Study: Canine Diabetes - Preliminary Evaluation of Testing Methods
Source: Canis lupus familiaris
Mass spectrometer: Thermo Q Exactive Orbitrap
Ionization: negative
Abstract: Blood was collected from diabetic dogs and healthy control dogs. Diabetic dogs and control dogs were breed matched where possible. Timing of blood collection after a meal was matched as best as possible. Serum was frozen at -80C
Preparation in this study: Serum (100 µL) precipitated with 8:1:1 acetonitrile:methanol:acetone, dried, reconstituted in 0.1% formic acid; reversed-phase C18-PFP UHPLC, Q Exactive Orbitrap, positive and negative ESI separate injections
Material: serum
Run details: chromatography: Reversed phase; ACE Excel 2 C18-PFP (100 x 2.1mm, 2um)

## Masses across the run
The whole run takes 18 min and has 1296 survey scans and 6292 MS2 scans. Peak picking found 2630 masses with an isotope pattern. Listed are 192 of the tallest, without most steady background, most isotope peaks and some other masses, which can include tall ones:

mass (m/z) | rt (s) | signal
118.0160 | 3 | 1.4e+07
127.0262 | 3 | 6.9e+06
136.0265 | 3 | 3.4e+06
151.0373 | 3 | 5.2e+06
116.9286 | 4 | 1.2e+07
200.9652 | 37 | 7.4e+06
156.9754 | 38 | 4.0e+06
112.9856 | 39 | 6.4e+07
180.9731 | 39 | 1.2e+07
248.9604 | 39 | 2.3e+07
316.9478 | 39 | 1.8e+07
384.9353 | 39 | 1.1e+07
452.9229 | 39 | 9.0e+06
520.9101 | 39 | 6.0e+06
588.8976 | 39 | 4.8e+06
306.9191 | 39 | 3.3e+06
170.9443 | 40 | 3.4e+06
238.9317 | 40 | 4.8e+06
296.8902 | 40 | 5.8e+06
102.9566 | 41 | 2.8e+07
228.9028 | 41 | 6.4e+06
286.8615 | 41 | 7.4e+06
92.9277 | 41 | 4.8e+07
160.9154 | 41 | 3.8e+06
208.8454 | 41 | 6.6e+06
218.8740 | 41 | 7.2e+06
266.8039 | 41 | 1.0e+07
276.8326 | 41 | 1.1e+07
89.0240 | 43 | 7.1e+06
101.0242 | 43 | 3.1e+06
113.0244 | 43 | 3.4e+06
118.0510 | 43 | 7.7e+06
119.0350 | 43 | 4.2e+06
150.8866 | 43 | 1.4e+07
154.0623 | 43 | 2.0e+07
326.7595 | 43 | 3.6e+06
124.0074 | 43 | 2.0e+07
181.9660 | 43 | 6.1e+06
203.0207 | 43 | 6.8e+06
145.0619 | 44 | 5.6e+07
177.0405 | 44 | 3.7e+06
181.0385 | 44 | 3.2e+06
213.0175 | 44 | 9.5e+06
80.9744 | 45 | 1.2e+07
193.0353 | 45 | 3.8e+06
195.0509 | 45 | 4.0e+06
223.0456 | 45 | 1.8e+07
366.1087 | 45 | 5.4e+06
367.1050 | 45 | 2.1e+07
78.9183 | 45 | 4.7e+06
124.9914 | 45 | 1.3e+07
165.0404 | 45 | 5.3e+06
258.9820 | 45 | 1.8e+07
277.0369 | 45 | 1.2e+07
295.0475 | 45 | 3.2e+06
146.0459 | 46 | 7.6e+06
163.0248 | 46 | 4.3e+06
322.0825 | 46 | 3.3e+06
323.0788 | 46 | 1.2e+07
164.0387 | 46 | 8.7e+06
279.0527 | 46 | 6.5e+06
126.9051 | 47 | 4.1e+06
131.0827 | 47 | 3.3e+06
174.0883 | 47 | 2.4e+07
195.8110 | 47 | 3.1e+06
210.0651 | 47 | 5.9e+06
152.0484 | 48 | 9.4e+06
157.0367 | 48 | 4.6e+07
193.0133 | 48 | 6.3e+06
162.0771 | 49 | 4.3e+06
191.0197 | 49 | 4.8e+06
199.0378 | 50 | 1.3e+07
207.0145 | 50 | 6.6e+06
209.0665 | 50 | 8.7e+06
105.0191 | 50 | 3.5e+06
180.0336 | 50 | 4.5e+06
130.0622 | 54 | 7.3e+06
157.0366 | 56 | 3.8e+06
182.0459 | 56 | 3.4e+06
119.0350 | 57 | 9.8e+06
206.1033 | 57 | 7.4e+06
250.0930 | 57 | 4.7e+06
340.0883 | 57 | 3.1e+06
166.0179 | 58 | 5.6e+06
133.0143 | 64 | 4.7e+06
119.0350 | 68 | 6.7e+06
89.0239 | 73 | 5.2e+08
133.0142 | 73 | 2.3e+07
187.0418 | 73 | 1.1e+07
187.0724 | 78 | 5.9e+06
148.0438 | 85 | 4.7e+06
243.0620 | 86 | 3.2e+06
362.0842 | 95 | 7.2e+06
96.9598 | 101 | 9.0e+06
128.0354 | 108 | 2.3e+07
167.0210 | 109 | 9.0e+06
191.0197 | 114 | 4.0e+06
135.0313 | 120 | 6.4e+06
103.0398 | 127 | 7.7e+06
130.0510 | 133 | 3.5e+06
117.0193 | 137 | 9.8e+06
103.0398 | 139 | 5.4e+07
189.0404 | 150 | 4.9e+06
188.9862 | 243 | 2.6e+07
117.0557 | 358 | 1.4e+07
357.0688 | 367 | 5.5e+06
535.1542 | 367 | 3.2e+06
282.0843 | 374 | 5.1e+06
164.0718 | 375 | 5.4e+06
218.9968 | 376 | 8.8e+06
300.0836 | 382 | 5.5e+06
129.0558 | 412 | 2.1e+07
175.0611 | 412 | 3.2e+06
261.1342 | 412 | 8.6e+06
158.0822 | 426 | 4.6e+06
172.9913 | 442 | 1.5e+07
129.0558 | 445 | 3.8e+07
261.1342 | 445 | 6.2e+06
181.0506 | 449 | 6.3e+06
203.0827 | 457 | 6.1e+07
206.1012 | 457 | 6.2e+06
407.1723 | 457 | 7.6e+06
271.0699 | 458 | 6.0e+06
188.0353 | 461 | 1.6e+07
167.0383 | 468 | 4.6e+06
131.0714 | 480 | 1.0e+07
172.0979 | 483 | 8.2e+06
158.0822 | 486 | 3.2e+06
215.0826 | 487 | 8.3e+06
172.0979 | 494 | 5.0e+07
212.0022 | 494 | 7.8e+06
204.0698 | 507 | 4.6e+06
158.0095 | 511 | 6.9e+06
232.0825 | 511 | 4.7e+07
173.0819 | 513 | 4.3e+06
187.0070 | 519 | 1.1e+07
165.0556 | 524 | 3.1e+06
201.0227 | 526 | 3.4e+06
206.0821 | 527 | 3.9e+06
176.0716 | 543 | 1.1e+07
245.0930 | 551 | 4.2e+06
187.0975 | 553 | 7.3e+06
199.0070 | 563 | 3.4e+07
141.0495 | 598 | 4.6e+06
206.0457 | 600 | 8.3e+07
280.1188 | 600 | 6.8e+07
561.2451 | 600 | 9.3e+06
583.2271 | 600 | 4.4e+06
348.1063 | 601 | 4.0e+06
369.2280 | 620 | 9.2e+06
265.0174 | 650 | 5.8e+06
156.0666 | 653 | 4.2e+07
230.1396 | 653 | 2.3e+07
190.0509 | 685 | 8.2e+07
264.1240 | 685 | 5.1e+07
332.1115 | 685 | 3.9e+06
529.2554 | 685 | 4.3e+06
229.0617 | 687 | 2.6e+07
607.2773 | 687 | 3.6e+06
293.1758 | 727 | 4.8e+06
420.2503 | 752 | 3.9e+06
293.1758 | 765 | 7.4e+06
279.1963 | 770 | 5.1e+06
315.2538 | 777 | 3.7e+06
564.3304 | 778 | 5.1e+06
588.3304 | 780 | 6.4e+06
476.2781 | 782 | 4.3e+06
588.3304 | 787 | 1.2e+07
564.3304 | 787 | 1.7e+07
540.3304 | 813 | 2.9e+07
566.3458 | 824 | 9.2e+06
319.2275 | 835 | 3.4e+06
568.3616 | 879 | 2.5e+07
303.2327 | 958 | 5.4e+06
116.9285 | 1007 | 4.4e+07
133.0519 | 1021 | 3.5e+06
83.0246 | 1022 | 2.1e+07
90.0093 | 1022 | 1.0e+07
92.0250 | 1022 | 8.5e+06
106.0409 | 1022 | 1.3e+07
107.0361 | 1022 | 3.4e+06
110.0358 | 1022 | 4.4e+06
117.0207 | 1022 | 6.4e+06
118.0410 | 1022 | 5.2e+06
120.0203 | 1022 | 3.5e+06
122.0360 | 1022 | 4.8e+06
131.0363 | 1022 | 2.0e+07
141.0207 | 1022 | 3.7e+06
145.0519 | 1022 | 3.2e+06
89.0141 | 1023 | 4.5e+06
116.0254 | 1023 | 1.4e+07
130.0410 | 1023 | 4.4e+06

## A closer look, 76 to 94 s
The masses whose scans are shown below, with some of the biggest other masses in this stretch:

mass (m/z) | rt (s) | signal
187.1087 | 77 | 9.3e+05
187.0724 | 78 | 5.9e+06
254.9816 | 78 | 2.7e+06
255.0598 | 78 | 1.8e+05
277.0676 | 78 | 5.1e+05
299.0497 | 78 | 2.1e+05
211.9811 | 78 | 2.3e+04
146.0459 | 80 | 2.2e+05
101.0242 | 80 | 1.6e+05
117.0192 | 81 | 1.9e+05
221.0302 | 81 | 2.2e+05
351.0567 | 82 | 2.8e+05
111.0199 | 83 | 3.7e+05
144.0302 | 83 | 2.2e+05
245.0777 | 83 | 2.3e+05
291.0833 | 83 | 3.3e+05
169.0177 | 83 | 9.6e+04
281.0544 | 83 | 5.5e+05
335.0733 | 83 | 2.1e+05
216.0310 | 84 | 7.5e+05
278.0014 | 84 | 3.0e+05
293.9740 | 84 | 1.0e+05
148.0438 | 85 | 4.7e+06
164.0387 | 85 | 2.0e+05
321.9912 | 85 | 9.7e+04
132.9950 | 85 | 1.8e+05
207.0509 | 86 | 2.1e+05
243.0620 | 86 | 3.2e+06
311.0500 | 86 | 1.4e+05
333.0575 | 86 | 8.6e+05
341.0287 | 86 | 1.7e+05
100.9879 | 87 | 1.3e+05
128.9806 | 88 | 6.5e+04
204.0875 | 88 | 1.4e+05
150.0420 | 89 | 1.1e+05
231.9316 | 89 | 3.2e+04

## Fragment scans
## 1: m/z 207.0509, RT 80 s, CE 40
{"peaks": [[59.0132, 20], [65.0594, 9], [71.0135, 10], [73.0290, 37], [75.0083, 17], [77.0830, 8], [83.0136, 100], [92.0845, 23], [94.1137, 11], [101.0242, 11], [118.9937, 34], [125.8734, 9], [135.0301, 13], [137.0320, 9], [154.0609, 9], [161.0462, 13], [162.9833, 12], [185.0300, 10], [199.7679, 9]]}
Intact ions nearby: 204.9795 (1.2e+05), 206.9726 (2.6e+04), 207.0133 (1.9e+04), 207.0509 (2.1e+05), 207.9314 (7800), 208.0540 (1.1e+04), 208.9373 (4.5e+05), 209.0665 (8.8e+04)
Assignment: Ion formula C7H11O7-; adduct and structure open.
Assigned peaks: 59.0132 = C2H3O2- | 71.0135 = C3H3O2- | 73.0290 = C3H5O2- | 75.0083 = C2H3O3- | 83.0136 = C4H3O2- | 101.0242 = C4H5O3- | 135.0301 = C4H7O5- (loss of C3H4O2) | 161.0462 = C6H9O5- (loss of CH2O2)

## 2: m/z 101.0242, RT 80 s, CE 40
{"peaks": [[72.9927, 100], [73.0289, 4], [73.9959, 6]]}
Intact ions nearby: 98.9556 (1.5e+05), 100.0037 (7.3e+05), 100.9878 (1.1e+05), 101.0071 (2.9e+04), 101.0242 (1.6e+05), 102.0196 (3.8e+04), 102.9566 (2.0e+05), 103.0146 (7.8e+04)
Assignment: Ion formula probably C4H5O3-.
Assigned peaks: 72.9927 = C2HO3- (loss of C2H4) | 73.0289 = C3H5O2- (loss of CO)

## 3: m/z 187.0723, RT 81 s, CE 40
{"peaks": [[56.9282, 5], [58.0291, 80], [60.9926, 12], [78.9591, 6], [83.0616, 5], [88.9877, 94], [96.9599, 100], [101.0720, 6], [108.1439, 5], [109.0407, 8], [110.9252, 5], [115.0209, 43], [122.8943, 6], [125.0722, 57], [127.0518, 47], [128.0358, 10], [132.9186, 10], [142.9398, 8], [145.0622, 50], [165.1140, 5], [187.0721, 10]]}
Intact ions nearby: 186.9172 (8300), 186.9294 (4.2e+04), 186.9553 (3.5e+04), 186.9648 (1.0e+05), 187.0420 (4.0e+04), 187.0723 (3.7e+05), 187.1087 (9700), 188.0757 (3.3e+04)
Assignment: Ion formula C7H11N2O4-; adduct and structure open. Likely class: Carboxylic acids and derivatives.
Assigned peaks: 58.0291 = C2H4NO- | 60.9926 = CHO3- | 83.0616 = C4H7N2- | 88.9877 = C2HO4- (loss of C5H10N2) | 101.0720 = C4H9N2O- (loss of C3H2O3) | 109.0407 = C5H5N2O- (loss of C2H6O3) | 125.0722 = C6H9N2O- (loss of CH2O3) | 127.0518 = C5H7N2O2- (loss of C2H4O2) | 128.0358 = C5H6NO3- (loss of C2H5NO) | 145.0622 = C5H9N2O3- (loss of C2H2O) | 187.0721 = precursor

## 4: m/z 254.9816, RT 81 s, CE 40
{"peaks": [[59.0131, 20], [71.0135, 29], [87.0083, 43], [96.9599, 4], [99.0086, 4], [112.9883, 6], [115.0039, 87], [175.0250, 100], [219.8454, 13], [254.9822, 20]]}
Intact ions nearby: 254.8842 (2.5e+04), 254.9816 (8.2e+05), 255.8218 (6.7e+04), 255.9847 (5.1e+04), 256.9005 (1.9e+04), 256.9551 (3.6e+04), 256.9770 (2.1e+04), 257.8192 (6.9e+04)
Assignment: Likely formula C6H8O9S ([M-H]-, ion C6H7O9S-).
Assigned peaks: 59.0131 = C2H3O2- | 71.0135 = C3H3O2- | 87.0083 = C3H3O3- | 96.9599 = HO4S- | 112.9883 = C4HO4- | 115.0039 = C4H3O4- | 175.0250 = C6H7O6- (loss of SO3) | 254.9822 = precursor
Structure candidates for C6H8O9S [M-H]-, most likely first: ascorbic acid 2-sulfate, O=C1OC(C(O)CO)C(O)=C1OS(=O)(=O)O (0.17) | Ascorbic acid 3-sulfate, O=C1OC(C(O)CO)C(OS(=O)(=O)O)=C1O (0.13) | other (0.70)

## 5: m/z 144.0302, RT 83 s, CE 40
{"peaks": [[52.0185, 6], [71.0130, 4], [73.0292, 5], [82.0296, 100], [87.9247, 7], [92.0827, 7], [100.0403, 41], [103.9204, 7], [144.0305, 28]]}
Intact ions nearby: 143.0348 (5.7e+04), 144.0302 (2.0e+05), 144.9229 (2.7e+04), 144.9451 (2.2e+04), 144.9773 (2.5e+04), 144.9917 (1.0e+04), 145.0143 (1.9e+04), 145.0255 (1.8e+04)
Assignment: Ion formula C5H6NO4-; adduct and structure open.
Assigned peaks: 52.0185 = C3H2N- (loss of C2H4O4) | 71.0130 = C3H3O2- (loss of C2H3NO2) | 73.0292 = C3H5O2- (loss of C2HNO2) | 82.0296 = C4H4NO- (loss of CH2O3) | 100.0403 = C4H6NO2- (loss of CO2) | 144.0305 = precursor

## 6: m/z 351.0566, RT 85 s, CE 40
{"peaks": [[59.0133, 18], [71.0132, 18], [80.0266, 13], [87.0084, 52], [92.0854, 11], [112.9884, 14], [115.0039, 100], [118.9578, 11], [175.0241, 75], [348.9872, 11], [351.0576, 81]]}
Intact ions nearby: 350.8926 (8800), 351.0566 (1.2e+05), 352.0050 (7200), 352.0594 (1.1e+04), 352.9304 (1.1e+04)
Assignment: Ion formula C12H15O12-; adduct and structure open. Likely class: Dihydrofurans.
Assigned peaks: 59.0133 = C2H3O2- | 71.0132 = C3H3O2- | 80.0266 = C5H4O-• | 87.0084 = C3H3O3- | 112.9884 = C4HO4- | 115.0039 = C4H3O4- | 175.0241 = C6H7O6- | 351.0576 = precursor

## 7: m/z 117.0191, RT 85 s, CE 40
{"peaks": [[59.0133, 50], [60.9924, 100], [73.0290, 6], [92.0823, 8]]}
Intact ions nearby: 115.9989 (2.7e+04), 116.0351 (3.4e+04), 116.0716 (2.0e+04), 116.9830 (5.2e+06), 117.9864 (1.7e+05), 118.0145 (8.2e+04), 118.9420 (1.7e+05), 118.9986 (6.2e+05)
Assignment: Ion formula C4H5O4-; adduct and structure open.
Assigned peaks: 59.0133 = C2H3O2- (loss of C2H2O2) | 60.9924 = CHO3- (loss of C3H4O) | 73.0290 = C3H5O2- (loss of CO2)

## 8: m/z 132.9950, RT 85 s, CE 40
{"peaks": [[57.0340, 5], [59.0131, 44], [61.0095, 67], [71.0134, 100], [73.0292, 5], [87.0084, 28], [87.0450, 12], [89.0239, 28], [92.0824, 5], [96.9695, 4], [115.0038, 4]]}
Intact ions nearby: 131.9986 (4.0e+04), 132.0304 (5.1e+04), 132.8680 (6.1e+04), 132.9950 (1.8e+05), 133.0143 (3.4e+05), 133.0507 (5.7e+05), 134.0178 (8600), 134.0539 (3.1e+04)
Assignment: Not annotated. The spectrum may be mixed.

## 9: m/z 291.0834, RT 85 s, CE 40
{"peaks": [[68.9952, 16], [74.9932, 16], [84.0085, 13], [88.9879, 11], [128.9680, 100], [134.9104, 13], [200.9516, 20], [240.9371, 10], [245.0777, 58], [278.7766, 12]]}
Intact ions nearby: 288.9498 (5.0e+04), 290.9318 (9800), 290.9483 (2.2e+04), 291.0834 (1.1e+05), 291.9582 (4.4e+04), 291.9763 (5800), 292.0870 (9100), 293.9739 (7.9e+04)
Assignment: Ion formula probably C10H15N2O8-. Much of the strong signal is not assigned to this ion.

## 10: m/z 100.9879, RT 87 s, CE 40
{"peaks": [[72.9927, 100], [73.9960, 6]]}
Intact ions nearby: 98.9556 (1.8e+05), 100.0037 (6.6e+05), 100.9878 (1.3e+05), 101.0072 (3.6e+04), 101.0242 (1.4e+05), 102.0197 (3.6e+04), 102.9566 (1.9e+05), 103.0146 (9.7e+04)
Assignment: Likely formula C3H2O4 ([M-H]-, ion C3HO4-).
Assigned peaks: 72.9927 = C2HO3- (loss of CO)
Structure candidates for C3H2O4 [M-H]-, most likely first: 4-hydroxyoxetane-2,3-dione, O=C1OC(O)C1=O (0.18) | 2,5,6-trioxatricyclo[2.1.1.01,4]hexan-3-ol, OC1OC23OC12O3 (0.12) | formyl 2-oxoacetate, O=COC(=O)C=O (0.05) | other (0.65)

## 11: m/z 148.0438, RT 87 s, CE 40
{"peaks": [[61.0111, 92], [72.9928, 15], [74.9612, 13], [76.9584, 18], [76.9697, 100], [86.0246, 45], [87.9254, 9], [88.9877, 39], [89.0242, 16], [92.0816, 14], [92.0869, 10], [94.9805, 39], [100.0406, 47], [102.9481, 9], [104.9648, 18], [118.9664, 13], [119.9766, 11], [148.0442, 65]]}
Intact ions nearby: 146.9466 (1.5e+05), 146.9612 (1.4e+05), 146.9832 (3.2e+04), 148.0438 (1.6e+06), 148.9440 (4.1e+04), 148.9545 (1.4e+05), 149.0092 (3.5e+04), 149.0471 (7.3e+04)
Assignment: Likely formula C5H11NO2S ([M-H]-, ion C5H10NO2S-).
Assigned peaks: 61.0111 = C2H5S- (loss of C3H5NO2) | 76.9697 = CHO2S- (loss of C4H9N) | 86.0246 = C3H4NO2- (loss of C2H6S) | 100.0406 = C4H6NO2- (loss of CH4S) | 148.0442 = precursor
Structure candidates for C5H11NO2S [M-H]-, most likely first: S-Ethyl-cysteine, CCSCC(N)C(=O)O (0.19) | 2-amino-3-dimethylsulfoniopropanoate, C[S+](C)CC(N)C(=O)[O-] (0.07) | other (0.74)

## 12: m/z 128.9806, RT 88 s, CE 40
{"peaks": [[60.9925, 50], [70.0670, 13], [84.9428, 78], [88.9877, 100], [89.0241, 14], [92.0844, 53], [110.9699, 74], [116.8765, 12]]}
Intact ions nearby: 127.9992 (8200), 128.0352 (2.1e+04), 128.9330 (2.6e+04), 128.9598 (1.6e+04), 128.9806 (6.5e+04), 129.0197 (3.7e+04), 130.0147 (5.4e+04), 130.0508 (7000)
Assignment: Losses from the precursor: H2O to 110.9699. The spectrum may be mixed.

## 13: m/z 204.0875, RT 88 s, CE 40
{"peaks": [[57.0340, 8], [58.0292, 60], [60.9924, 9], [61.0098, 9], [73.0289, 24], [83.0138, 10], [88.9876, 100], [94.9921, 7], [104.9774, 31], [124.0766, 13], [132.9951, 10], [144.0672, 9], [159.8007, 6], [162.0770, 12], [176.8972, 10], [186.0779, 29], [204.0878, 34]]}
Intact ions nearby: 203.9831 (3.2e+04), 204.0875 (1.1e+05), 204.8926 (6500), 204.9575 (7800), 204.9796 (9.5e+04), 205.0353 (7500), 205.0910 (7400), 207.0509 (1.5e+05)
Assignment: Likely formula C8H15NO5 ([M-H]-, ion C8H14NO5-).
Assigned peaks: 57.0340 = C3H5O- | 58.0292 = C2H4NO- | 60.9924 = CHO3- | 73.0289 = C3H5O2- | 83.0138 = C4H3O2- | 88.9876 = C2HO4- | 124.0766 = C7H10NO- (loss of CH4O4) | 144.0672 = C6H10NO3- (loss of C2H4O2) | 162.0770 = C6H12NO4- (loss of C2H2O) | 186.0779 = C8H12NO4- (loss of H2O) | 204.0878 = precursor

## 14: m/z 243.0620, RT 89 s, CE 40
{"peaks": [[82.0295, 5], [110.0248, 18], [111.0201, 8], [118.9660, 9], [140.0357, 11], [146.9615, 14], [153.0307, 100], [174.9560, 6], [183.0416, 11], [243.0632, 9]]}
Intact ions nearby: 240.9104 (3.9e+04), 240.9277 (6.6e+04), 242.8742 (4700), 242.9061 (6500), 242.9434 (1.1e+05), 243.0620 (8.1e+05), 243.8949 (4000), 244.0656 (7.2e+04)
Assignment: Level 3: C9H12N2O6 | [M-H]- | Pseudouridine or isomer | OCC1OC(c2cnc(O)nc2O)C(O)C1O. Belongs to Nucleosides, nucleotides, and analogues > Nucleoside and nucleotide analogues.
Assigned peaks: 110.0248 = C5H4NO2- | 111.0201 = C4H3N2O2- | 140.0357 = C6H6NO3- | 153.0307 = C6H5N2O3- (loss of C3H6O3) | 183.0416 = C7H7N2O4- (loss of C2H4O2) | 243.0632 = precursor

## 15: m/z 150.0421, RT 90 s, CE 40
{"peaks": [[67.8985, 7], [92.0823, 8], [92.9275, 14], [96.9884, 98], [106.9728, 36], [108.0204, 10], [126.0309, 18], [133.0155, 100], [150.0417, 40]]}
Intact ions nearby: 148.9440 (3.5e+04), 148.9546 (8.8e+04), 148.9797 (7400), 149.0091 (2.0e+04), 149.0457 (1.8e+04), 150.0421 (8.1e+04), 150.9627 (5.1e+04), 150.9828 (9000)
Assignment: [M-H]- of C5H5N5O; a weak lead is guanine, Nc1nc(O)c2[nH]cnc2n1 or something close to it. Much of the strong signal is not assigned to this ion.

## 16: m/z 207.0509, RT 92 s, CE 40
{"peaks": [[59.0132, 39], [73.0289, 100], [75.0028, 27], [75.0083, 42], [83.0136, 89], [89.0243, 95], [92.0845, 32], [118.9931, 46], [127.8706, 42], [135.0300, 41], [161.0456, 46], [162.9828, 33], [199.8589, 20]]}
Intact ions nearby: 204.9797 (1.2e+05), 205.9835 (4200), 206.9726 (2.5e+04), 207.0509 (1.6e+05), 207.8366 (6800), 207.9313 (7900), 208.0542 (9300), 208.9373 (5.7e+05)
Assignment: Ion formula C7H11O7-; adduct and structure open.
Assigned peaks: 59.0132 = C2H3O2- | 73.0289 = C3H5O2- | 75.0083 = C2H3O3- | 83.0136 = C4H3O2- | 89.0243 = C3H5O3- | 135.0300 = C4H7O5- (loss of C3H4O2) | 161.0456 = C6H9O5- (loss of CH2O2)

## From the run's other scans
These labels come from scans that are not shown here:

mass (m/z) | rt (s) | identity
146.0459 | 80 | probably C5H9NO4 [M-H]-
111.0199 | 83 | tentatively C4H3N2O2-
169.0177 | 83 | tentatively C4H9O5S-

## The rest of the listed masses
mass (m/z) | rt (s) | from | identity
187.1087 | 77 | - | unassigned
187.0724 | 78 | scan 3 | C7H11N2O4-
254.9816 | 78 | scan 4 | probably C6H8O9S [M-H]-
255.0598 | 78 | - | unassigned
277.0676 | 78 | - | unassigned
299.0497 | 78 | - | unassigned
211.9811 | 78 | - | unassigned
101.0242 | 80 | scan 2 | tentatively C4H5O3-
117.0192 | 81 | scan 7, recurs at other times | C4H5O4- (perhaps background, or a peak's tail)
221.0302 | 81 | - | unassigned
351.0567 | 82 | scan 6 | C12H15O12-
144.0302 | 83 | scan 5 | C5H6NO4-
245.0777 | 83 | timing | probably [M-H]- of the molecule that gives 291.0833 (tentatively C9H14N2O6)
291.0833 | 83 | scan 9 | tentatively C10H15N2O8- (the spectrum may be mixed), which with 245.0777 and 281.0544 fits [M+HCOO]- of C9H14N2O6
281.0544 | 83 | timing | probably [M+Cl]- of the molecule that gives 291.0833 (tentatively C9H14N2O6)
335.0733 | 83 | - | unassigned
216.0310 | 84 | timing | probably [M-H+HCOONa]- of the molecule that gives 148.0438 (C5H11NO2S)
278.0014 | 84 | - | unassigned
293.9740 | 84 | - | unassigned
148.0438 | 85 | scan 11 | probably C5H11NO2S [M-H]-
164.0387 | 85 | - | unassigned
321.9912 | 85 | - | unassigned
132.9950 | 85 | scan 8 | unassigned
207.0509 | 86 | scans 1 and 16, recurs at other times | C7H11O7- (perhaps background, or a peak's tail)
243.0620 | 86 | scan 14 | tentatively Pseudouridine or an isomer, C9H12N2O6 [M-H]-
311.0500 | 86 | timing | probably [M-H+HCOONa]- of the molecule that gives 243.0620 (tentatively Pseudouridine or an isomer)
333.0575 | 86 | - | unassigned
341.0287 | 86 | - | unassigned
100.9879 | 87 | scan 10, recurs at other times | probably C3H2O4 [M-H]- (perhaps background, or a peak's tail)
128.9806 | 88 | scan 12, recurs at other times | unassigned (perhaps background, or a peak's tail)
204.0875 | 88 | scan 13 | probably C8H15NO5 [M-H]-
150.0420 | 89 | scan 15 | tentatively guanine or an isomer, C5H5N5O [M-H]- (the spectrum may be mixed)
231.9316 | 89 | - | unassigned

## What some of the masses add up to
- At 83 s, 3 masses probably come from one molecule, C9H14N2O6: 291.0833 [M+HCOO]-, 245.0777 [M-H]- and 281.0544 [M+Cl]-.
- At 85 s, 2 masses probably come from one molecule, C5H11NO2S: 148.0438 [M-H]- and 216.0310 [M-H+HCOONa]-.
- At 86 s, 2 masses probably come from one molecule, tentatively Pseudouridine or an isomer (C9H12N2O6): 243.0620 [M-H]- and 311.0500 [M-H+HCOONa]-.